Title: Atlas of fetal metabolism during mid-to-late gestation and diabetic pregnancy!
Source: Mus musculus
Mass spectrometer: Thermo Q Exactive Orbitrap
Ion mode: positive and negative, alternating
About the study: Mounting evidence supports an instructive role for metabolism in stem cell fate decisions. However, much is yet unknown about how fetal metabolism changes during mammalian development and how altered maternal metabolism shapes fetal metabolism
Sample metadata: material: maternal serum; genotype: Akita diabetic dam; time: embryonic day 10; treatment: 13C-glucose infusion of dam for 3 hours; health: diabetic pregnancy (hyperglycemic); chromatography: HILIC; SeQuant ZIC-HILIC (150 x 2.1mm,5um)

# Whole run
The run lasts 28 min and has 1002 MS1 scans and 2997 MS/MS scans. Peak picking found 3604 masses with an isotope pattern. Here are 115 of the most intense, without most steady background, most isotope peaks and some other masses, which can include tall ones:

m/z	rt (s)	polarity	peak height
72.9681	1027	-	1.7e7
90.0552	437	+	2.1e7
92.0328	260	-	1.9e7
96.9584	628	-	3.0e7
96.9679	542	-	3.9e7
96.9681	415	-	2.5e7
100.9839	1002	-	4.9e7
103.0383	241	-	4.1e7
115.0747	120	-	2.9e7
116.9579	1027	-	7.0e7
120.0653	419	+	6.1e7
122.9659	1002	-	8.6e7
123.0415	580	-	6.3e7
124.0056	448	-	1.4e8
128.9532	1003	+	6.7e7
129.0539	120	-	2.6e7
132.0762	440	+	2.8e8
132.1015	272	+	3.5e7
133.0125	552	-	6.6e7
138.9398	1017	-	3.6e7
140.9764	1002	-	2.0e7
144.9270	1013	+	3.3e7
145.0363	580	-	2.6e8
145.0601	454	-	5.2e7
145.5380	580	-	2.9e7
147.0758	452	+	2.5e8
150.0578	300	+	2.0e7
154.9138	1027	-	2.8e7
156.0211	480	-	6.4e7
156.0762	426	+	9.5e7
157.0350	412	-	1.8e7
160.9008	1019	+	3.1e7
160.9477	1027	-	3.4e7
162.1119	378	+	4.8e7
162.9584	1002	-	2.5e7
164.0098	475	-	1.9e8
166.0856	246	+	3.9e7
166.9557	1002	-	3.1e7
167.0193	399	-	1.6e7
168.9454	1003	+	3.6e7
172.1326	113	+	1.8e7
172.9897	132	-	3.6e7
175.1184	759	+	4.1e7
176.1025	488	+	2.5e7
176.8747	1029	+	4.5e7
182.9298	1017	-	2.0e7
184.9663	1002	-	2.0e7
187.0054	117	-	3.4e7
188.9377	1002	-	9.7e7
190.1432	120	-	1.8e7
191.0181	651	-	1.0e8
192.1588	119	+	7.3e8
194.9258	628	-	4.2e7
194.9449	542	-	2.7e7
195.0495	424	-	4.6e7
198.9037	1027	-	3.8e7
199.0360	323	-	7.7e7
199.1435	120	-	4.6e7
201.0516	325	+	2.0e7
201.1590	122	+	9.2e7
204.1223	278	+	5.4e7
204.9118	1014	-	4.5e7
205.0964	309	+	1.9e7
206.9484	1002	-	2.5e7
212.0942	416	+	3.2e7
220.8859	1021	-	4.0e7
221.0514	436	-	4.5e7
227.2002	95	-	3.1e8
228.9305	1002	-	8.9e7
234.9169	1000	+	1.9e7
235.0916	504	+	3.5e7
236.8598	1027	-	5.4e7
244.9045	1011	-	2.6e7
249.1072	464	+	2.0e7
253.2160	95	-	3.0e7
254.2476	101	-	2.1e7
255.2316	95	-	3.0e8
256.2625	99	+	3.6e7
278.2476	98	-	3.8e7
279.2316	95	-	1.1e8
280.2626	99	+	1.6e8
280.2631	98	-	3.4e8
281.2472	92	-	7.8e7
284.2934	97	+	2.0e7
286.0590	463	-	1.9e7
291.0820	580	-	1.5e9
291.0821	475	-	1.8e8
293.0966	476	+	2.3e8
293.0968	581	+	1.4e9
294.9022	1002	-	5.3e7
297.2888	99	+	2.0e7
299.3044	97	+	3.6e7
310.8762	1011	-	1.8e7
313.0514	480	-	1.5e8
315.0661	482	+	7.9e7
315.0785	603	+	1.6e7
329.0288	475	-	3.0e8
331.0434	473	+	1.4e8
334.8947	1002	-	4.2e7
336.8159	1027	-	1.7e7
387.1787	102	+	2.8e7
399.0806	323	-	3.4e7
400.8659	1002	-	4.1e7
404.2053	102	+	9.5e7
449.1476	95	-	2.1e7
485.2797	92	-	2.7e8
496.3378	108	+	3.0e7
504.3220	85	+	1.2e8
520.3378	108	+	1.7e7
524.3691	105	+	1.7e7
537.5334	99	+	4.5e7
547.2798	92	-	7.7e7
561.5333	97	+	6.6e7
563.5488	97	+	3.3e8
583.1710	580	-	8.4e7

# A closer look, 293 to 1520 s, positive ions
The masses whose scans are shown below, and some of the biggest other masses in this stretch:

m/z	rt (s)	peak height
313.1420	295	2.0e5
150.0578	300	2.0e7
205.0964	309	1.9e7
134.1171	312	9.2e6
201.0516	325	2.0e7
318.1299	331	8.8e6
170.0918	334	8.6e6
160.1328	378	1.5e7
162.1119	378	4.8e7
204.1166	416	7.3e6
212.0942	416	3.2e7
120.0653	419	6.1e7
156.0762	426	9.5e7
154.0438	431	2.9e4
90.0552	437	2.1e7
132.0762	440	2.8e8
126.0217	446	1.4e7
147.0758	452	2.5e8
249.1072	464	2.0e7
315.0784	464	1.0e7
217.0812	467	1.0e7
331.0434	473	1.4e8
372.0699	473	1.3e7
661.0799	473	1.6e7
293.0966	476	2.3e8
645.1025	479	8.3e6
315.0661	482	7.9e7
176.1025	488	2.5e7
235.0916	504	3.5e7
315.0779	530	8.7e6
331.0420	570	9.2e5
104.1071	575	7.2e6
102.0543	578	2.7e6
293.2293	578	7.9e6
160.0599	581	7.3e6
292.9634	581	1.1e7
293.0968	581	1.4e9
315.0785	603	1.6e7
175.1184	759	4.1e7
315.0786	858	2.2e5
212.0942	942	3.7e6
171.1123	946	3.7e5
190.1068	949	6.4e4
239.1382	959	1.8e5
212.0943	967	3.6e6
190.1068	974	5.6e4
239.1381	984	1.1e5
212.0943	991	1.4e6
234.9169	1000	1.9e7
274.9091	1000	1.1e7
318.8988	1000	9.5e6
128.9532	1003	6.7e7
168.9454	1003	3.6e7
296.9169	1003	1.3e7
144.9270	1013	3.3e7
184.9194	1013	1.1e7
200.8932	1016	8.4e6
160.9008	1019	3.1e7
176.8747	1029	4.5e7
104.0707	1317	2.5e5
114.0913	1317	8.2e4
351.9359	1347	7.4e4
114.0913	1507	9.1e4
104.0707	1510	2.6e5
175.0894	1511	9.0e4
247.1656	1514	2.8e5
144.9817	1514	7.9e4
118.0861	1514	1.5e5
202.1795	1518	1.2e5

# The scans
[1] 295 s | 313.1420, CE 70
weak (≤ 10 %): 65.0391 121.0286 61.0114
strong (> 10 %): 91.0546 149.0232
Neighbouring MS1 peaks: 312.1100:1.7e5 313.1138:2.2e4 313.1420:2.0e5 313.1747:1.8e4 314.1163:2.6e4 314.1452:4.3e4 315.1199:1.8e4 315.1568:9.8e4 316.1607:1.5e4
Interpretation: [M+H]+ of C19H20O4; probably Benzyl butyl phthalate, CCCCOC(=O)c1ccccc1C(=O)OCc1ccccc1 or a near isomer. (p = 0.84). Class: Benzene and substituted derivatives.
Fragment ions:
- 149.0232 = C8H5O3+
- 121.0286 = C7H5O2+
- 91.0546 = C7H7+
- 65.0391 = C5H5+

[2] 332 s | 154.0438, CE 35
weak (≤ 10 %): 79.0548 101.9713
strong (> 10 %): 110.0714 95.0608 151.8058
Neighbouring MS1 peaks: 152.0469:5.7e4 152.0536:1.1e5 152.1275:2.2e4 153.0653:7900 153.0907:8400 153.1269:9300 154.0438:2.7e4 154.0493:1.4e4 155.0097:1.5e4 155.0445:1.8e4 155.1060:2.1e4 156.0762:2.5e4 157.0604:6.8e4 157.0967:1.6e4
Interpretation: Fragments with one fitting formula: 95.0608 C5H7N2+, 79.0548 C6H7+.

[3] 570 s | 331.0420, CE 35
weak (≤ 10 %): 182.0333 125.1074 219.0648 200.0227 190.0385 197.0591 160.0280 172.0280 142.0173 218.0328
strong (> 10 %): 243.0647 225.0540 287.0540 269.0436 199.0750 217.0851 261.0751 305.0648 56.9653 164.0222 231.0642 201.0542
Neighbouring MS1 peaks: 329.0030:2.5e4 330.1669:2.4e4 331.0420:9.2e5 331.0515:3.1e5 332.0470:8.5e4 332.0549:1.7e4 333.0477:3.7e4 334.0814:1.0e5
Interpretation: Ion formula probably C10H12N4O7P+. Another ion of the same compound would help confirm this. (p = 0.63).
Fragment ions:
- 287.0540 = C9H12N4O5P+
- 269.0436 = C9H10N4O4P+
- 243.0647 = C8H12N4O3P+
- 231.0642 = C7H12N4O3P+
- 218.0328 = C6H9N3O4P+
- 200.0227 = C6H7N3O3P+
- 190.0385 = C5H9N3O3P+
- 164.0222 = C3H7N3O3P+

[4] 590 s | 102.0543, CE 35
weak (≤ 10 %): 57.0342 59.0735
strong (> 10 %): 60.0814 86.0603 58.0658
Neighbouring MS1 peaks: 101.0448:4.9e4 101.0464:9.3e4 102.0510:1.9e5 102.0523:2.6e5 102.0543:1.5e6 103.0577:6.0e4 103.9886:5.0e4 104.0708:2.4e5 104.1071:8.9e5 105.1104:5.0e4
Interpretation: Ion formula probably C4H8NO2+. Some main peaks are unassigned, so the spectrum may be mixed.

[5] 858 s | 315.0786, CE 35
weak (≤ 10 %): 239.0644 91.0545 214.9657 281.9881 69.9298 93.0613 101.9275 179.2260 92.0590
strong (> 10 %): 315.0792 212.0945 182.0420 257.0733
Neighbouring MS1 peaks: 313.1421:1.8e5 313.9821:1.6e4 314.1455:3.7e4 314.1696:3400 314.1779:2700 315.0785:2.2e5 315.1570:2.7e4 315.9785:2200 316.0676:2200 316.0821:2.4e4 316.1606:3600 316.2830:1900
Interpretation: Composition C10H16N2NaO8+; not identified further.

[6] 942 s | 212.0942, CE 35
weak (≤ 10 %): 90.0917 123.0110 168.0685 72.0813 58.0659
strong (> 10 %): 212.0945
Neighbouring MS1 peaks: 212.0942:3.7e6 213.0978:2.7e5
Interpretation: Composition C7H18NO4S+; not identified further. (p = 1.00). Class: Organic sulfonic acids and derivatives.
Fragment ions:
- 212.0945 = precursor
- 168.0685 = C5H14NO3S+
- 123.0110 = C3H7O3S+
- 90.0917 = C4H12NO+
- 72.0813 = C4H10N+
- 58.0659 = C3H8N+

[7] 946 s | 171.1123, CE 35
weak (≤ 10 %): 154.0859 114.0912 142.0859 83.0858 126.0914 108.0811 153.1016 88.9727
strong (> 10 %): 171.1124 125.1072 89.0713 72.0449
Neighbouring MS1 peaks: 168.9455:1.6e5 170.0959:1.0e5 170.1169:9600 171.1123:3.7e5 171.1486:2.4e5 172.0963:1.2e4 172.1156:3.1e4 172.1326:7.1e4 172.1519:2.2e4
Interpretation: Composition C8H15N2O2+; not identified further. (p = 0.99).
Fragment ions:
- 171.1124 = precursor
- 154.0859 = C8H12NO2+
- 153.1016 = C8H13N2O+
- 142.0859 = C7H12NO2+
- 126.0914 = C7H12NO+
- 125.1072 = C7H13N2+
- 114.0912 = C6H12NO+
- 108.0811 = C7H10N+
- 89.0713 = C3H9N2O+
- 83.0858 = C6H11+
- 72.0449 = C3H6NO+
Ranked candidates for C8H14N2O2 [M+H]+:
- 10% 1,5-diazecane-2,6-dione, O=C1CCCCNC(=O)CCN1
- 90% none of these

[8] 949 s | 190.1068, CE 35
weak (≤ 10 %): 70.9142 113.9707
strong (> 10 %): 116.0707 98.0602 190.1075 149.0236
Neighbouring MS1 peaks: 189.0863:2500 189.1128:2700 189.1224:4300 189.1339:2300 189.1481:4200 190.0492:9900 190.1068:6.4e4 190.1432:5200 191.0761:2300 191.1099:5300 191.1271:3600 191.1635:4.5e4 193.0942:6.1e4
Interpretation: Composition C8H16NO4+; not identified further. (p = 1.00). Class: Carboxylic acids and derivatives.
Fragment ions:
- 190.1075 = precursor
- 116.0707 = C5H10NO2+
- 98.0602 = C5H8NO+

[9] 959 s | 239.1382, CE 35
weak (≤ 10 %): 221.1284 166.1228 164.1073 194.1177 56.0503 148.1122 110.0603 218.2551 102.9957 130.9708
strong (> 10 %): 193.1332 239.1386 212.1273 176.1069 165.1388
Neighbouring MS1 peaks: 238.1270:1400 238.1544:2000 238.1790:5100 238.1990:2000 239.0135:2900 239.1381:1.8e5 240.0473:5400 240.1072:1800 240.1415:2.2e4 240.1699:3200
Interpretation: Composition C12H19N2O3+; not identified further. (p = 0.98). Class: Carboxylic acids and derivatives.
Fragment ions:
- 239.1386 = precursor
- 221.1284 = C12H17N2O2+
- 212.1273 = C11H18NO3+
- 194.1177 = C11H16NO2+
- 193.1332 = C11H17N2O+
- 176.1069 = C11H14NO+
- 166.1228 = C10H16NO+
- 165.1388 = C10H17N2+
- 164.1073 = C10H14NO+
- 148.1122 = C10H14N+
- 56.0503 = C3H6N+
Ranked candidates for C12H18N2O3 [M+H]+:
- 4% O=C(O)C1C2CNCC(C2)C2CCCC(=O)N21
- 4% 2-amino-6-(2-formyl-5-methylpyrrol-1-yl)hexanoic acid, Cc1ccc(C=O)n1CCCCC(N)C(=O)O (in silico)
- 3% O=C(O)C1CC2(CN1)CC1(CCCC1)NC2=O
- 89% none of these

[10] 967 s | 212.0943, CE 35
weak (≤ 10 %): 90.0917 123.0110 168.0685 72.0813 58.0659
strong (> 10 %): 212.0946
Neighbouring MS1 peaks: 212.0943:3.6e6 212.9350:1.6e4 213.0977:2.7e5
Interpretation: Composition C7H18NO4S+; not identified further. (p = 1.00). Class: Organic sulfonic acids and derivatives.
Fragment ions:
- 212.0946 = precursor
- 168.0685 = C5H14NO3S+
- 123.0110 = C3H7O3S+
- 90.0917 = C4H12NO+
- 72.0813 = C4H10N+
- 58.0659 = C3H8N+

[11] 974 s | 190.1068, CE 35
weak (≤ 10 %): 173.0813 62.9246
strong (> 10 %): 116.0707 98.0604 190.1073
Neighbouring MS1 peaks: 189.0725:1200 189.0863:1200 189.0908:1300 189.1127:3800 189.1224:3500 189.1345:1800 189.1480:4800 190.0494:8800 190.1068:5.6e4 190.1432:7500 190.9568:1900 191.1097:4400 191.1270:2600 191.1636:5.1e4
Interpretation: Composition C8H16NO4+; not identified further. (p = 0.99).
Fragment ions:
- 190.1073 = precursor
- 173.0813 = C8H13O4+
- 116.0707 = C5H10NO2+
- 98.0604 = C5H8NO+

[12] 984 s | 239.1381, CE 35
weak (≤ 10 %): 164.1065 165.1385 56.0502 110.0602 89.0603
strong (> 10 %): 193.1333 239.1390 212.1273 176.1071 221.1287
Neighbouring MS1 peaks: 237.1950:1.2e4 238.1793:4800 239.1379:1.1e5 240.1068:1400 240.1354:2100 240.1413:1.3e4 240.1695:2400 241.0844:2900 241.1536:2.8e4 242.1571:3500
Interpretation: Composition C12H19N2O3+; not identified further. (p = 0.98). Class: Carboxylic acids and derivatives.
Fragment ions:
- 239.1390 = precursor
- 221.1287 = C12H17N2O2+
- 212.1273 = C11H18NO3+
- 193.1333 = C11H17N2O+
- 176.1071 = C11H14NO+
- 165.1385 = C10H17N2+
- 164.1065 = C10H14NO+
- 110.0602 = C6H8NO+
- 56.0502 = C3H6N+
Ranked candidates for C12H18N2O3 [M+H]+:
- 4% O=C(O)C1C2CNCC(C2)C2CCCC(=O)N21
- 4% 2-amino-6-(2-formyl-5-methylpyrrol-1-yl)hexanoic acid, Cc1ccc(C=O)n1CCCCC(N)C(=O)O (in silico)
- 3% O=C(O)C1CC2(CN1)CC1(CCCC1)NC2=O
- 89% none of these

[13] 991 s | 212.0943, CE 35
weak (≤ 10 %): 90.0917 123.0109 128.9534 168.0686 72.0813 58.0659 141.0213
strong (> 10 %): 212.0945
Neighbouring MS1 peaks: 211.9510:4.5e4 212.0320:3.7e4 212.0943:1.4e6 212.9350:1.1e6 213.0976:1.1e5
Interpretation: Composition C7H18NO4S+; not identified further. (p = 1.00). Class: Organic sulfonic acids and derivatives.
Fragment ions:
- 212.0945 = precursor
- 168.0686 = C5H14NO3S+
- 141.0213 = C3H9O4S+
- 123.0109 = C3H7O3S+
- 90.0917 = C4H12NO+
- 72.0813 = C4H10N+
- 58.0659 = C3H8N+

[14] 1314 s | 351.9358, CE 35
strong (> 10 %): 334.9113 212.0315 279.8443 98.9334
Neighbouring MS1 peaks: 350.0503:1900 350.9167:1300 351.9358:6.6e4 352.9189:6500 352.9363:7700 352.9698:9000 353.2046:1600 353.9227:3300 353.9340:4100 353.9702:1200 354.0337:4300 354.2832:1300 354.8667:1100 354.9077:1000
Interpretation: Likely inorganic or metal-containing ion. (p = 0.65)

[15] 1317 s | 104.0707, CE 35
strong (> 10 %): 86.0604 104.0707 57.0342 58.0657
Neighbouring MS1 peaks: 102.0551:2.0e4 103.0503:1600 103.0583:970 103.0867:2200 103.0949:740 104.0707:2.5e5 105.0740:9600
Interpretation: [M+H]+ of C4H9NO2; best candidate, uncertain: 3-aminoisobutanoic acid, CC(CN)C(=O)O. (p = 0.62).
Fragment ions:
- 104.0707 = precursor
- 86.0604 = C4H8NO+
- 58.0657 = C3H8N+
- 57.0342 = C3H5O+
Ranked candidates for C4H9NO2 [M+H]+:
- 62% 3-aminoisobutanoic acid, CC(CN)C(=O)O
- 38% none of these

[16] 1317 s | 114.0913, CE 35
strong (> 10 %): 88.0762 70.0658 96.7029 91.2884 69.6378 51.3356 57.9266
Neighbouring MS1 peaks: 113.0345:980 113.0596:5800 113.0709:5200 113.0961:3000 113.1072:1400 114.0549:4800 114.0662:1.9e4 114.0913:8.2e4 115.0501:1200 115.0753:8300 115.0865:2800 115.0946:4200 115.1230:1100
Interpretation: Likely formula C6H11NO ([M+H]+, ion C6H12NO+). (p = 0.72).
Fragment ions:
- 88.0762 = C4H10NO+
- 70.0658 = C4H8N+
Ranked candidates for C6H11NO [M+H]+:
- 11% 2,4,5-trimethyl-2,5-dihydro-1,3-oxazole, CC1=NC(C)OC1C
- 89% none of these

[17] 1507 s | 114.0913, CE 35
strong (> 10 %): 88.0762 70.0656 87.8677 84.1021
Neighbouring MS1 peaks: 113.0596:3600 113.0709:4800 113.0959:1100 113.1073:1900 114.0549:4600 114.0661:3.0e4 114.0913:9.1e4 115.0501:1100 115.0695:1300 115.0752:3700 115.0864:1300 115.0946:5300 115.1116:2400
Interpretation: Likely formula C6H11NO ([M+H]+, ion C6H12NO+). (p = 0.77).
Fragment ions:
- 88.0762 = C4H10NO+
- 70.0656 = C4H8N+
Ranked candidates for C6H11NO [M+H]+:
- 26% 2,4,5-trimethyl-2,5-dihydro-1,3-oxazole, CC1=NC(C)OC1C
- 74% none of these

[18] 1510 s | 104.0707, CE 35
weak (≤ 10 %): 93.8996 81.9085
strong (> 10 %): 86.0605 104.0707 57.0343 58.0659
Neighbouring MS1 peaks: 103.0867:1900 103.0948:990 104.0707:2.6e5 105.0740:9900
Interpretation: [M+H]+ of C4H9NO2; best candidate, uncertain: 3-aminoisobutanoic acid, CC(CN)C(=O)O. (p = 0.62).
Fragment ions:
- 104.0707 = precursor
- 86.0605 = C4H8NO+
- 58.0659 = C3H8N+
- 57.0343 = C3H5O+
Ranked candidates for C4H9NO2 [M+H]+:
- 62% 3-aminoisobutanoic acid, CC(CN)C(=O)O
- 38% none of these

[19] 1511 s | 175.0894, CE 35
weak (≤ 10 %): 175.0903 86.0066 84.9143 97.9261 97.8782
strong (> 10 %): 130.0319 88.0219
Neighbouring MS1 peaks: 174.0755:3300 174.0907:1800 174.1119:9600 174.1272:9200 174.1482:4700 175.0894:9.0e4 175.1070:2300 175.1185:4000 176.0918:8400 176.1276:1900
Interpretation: [M+H]+ of C7H14N2OS; best candidate, uncertain: N,N-dimethylmorpholine-4-carbothioamide, CN(C)C(=S)N1CCOCC1. (p = 0.59).
Fragment ions:
- 175.0903 = precursor
- 130.0319 = C5H8NOS+
- 88.0219 = C3H6NS+
- 86.0066 = C3H4NS+
Ranked candidates for C7H14N2OS [M+H]+:
- 59% N,N-dimethylmorpholine-4-carbothioamide, CN(C)C(=S)N1CCOCC1
- 41% none of these

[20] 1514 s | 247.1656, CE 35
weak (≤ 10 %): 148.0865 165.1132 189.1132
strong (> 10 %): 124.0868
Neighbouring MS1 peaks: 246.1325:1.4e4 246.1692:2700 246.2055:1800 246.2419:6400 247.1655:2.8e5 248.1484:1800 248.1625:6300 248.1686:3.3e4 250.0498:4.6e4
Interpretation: Ion formula probably C12H19N6+. (p = 0.74).
Fragment ions:
- 148.0865 = C8H10N3+
- 124.0868 = C6H10N3+

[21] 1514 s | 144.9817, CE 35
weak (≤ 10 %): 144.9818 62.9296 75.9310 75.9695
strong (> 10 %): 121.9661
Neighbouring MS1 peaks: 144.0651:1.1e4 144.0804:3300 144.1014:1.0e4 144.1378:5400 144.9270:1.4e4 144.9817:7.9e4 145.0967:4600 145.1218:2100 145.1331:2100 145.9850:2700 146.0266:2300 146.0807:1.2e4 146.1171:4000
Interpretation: Likely inorganic or metal-containing ion. (p = 0.65)

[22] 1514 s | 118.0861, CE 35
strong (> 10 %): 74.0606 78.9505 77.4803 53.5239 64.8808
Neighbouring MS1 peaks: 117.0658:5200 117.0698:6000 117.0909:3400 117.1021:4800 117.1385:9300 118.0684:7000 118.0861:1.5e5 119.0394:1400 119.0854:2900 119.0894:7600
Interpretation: Composition C5H12NO2+; not identified further. This scan alone may not settle the call. Some main peaks are unassigned, so the spectrum may be mixed.

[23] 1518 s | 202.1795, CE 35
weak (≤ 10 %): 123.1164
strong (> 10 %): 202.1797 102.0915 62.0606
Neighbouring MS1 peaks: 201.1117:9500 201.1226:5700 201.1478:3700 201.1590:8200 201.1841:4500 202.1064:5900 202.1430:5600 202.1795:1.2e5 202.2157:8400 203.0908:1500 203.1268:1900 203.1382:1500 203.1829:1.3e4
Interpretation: [M+H]+ of C11H23NO2, probably 4-Hydroxy-1-(2-hydroxyethyl)-2,2,6,6-tetramethylpiperidine, CC1(C)CC(O)CC(C)(C)N1CCO. (p = 0.78). Class: Piperidines.
Fragment ions:
- 202.1797 = precursor
- 123.1164 = C9H15+
- 102.0915 = C5H12NO+
- 62.0606 = C2H8NO+
Ranked candidates for C11H23NO2 [M+H]+:
- 78% 4-Hydroxy-1-(2-hydroxyethyl)-2,2,6,6-tetramethylpiperidine, CC1(C)CC(O)CC(C)(C)N1CCO
- 4% 1-(2-hydroxyethyl)-2,2,5,6-tetramethylpiperidin-4-ol, CC1C(O)CC(C)(C)N(CCO)C1C
- 4% 1-(2-hydroxyethyl)-2,2,5,5-tetramethylpiperidin-4-ol, CC1(C)CN(CCO)C(C)(C)CC1O
- 14% none of these

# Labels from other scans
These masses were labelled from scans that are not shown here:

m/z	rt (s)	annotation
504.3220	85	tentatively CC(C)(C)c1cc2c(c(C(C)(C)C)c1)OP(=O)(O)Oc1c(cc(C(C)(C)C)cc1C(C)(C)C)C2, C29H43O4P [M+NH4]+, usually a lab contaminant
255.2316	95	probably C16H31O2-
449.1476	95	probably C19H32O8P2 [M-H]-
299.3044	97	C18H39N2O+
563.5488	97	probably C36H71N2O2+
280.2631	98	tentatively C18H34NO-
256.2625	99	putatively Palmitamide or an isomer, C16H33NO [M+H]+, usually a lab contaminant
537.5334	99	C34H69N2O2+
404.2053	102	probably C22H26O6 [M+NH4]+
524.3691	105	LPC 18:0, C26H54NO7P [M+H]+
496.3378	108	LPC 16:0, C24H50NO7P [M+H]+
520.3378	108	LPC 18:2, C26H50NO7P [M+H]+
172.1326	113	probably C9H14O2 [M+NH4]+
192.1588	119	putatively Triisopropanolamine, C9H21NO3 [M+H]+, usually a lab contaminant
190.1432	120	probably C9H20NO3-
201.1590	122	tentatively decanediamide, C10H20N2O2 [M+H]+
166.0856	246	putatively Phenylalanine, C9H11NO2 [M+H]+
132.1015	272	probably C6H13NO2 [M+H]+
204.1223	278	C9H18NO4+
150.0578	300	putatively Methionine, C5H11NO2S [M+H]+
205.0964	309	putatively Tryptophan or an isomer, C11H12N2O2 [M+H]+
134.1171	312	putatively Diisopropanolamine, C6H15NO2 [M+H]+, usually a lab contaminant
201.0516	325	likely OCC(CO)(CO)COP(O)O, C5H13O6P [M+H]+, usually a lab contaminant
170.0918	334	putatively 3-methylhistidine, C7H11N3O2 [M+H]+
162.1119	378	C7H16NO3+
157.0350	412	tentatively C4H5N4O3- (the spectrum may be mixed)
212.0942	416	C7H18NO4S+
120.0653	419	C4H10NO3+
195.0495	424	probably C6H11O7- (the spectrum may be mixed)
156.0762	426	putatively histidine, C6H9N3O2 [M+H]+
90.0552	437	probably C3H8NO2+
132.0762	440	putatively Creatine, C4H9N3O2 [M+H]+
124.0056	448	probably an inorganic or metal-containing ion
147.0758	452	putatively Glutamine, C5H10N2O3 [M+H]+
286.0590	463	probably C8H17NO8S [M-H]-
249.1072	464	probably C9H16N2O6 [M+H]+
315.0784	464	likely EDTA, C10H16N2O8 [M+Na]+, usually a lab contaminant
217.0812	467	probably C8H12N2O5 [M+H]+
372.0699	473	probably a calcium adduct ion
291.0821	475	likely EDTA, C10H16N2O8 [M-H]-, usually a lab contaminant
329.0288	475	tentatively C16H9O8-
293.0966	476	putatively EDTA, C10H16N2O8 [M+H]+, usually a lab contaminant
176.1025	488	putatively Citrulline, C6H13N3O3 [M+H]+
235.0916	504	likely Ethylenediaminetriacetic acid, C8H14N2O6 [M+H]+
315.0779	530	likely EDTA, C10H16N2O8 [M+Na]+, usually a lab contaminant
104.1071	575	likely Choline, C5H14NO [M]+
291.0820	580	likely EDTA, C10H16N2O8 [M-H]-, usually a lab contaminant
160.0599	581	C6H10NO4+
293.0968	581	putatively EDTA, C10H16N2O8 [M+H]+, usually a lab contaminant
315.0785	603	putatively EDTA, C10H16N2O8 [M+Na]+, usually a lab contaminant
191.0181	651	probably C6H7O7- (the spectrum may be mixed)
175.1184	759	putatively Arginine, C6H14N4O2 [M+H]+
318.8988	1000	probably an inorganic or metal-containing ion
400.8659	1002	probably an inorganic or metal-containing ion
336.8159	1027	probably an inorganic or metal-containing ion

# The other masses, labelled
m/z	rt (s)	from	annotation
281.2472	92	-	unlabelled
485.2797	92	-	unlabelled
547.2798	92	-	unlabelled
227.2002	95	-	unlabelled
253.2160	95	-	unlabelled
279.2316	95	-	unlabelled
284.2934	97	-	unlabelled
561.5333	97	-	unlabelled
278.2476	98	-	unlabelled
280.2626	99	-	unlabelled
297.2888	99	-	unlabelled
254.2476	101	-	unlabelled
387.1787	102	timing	probably [M+H]+ of the molecule that gives 404.2053 (C22H26O6)
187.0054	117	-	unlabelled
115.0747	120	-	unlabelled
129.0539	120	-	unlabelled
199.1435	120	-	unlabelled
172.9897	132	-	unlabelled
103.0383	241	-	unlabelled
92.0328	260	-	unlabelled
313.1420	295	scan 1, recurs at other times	likely Benzyl butyl phthalate or an isomer, C19H20O4 [M+H]+, usually a lab contaminant (perhaps background, or a peak's tail)
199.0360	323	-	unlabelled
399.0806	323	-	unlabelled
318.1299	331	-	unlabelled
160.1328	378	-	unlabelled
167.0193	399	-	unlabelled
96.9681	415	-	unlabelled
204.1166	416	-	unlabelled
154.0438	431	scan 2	unlabelled
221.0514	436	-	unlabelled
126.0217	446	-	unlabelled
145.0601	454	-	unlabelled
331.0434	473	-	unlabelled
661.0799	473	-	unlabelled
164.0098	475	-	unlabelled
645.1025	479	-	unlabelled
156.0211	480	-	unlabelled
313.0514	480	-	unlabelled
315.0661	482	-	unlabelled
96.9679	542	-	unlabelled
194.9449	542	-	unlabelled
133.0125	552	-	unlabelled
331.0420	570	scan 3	tentatively C10H12N4O7P+
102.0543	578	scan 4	tentatively C4H8NO2+ (the spectrum may be mixed)
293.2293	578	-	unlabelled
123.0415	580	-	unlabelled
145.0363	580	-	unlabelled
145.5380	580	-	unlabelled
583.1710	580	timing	probably [2M-H]- of the molecule that gives 291.0820 (likely EDTA), usually a lab contaminant
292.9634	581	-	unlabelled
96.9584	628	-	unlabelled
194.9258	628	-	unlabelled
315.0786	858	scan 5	probably C10H16N2NaO8+
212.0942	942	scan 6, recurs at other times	C7H18NO4S+ (perhaps background, or a peak's tail)
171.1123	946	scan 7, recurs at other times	C8H15N2O2+ (perhaps background, or a peak's tail)
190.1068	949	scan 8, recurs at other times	C8H16NO4+ (perhaps background, or a peak's tail)
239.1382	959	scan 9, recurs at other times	C12H19N2O3+ (perhaps background, or a peak's tail)
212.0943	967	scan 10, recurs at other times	C7H18NO4S+ (perhaps background, or a peak's tail)
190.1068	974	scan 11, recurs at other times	C8H16NO4+ (perhaps background, or a peak's tail)
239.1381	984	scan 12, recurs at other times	C12H19N2O3+ (perhaps background, or a peak's tail)
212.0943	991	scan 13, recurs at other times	C7H18NO4S+ (perhaps background, or a peak's tail)
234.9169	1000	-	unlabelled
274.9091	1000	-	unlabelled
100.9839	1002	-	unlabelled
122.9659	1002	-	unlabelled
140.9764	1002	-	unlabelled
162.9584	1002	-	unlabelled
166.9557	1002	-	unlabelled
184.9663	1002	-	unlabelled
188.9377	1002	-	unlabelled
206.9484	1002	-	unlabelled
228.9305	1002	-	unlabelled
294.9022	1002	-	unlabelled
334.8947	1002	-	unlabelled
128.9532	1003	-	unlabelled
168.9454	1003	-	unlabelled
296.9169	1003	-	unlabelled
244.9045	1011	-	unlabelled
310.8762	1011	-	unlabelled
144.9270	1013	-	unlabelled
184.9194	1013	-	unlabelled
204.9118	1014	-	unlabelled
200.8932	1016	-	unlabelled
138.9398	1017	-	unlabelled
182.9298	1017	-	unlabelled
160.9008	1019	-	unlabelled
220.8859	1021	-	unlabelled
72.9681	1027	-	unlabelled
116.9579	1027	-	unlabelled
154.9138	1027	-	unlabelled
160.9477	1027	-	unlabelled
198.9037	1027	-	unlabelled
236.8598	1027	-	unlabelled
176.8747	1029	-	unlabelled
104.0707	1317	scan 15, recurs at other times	tentatively 3-aminoisobutanoic acid, C4H9NO2 [M+H]+ (perhaps background, or a peak's tail)
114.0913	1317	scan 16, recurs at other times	probably C6H11NO [M+H]+ (perhaps background, or a peak's tail)
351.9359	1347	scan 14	probably an inorganic or metal-containing ion
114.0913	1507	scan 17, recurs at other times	probably C6H11NO [M+H]+ (perhaps background, or a peak's tail)
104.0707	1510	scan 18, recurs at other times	tentatively 3-aminoisobutanoic acid, C4H9NO2 [M+H]+ (perhaps background, or a peak's tail)
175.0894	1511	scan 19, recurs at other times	tentatively N,N-dimethylmorpholine-4-carbothioamide, C7H14N2OS [M+H]+ (perhaps background, or a peak's tail)
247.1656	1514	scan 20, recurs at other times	tentatively C12H19N6+ (perhaps background, or a peak's tail)
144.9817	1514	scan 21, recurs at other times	probably an inorganic or metal-containing ion (perhaps background, or a peak's tail)
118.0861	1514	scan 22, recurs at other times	probably C5H12NO2+ (the spectrum may be mixed) (perhaps background, or a peak's tail)
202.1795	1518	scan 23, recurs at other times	likely 4-Hydroxy-1-(2-hydroxyethyl)-2,2,6,6-tetramethylpiperidine, C11H23NO2 [M+H]+, usually a lab contaminant (perhaps background, or a peak's tail)

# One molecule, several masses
- At 102 s, 2 masses probably come from one molecule, C22H26O6: 404.2053 [M+NH4]+ and 387.1787 [M+H]+.
- At 580 s, 2 masses probably come from one molecule, likely EDTA (C10H16N2O8), usually a lab contaminant: 291.0820 [M-H]- and 583.1710 [2M-H]-.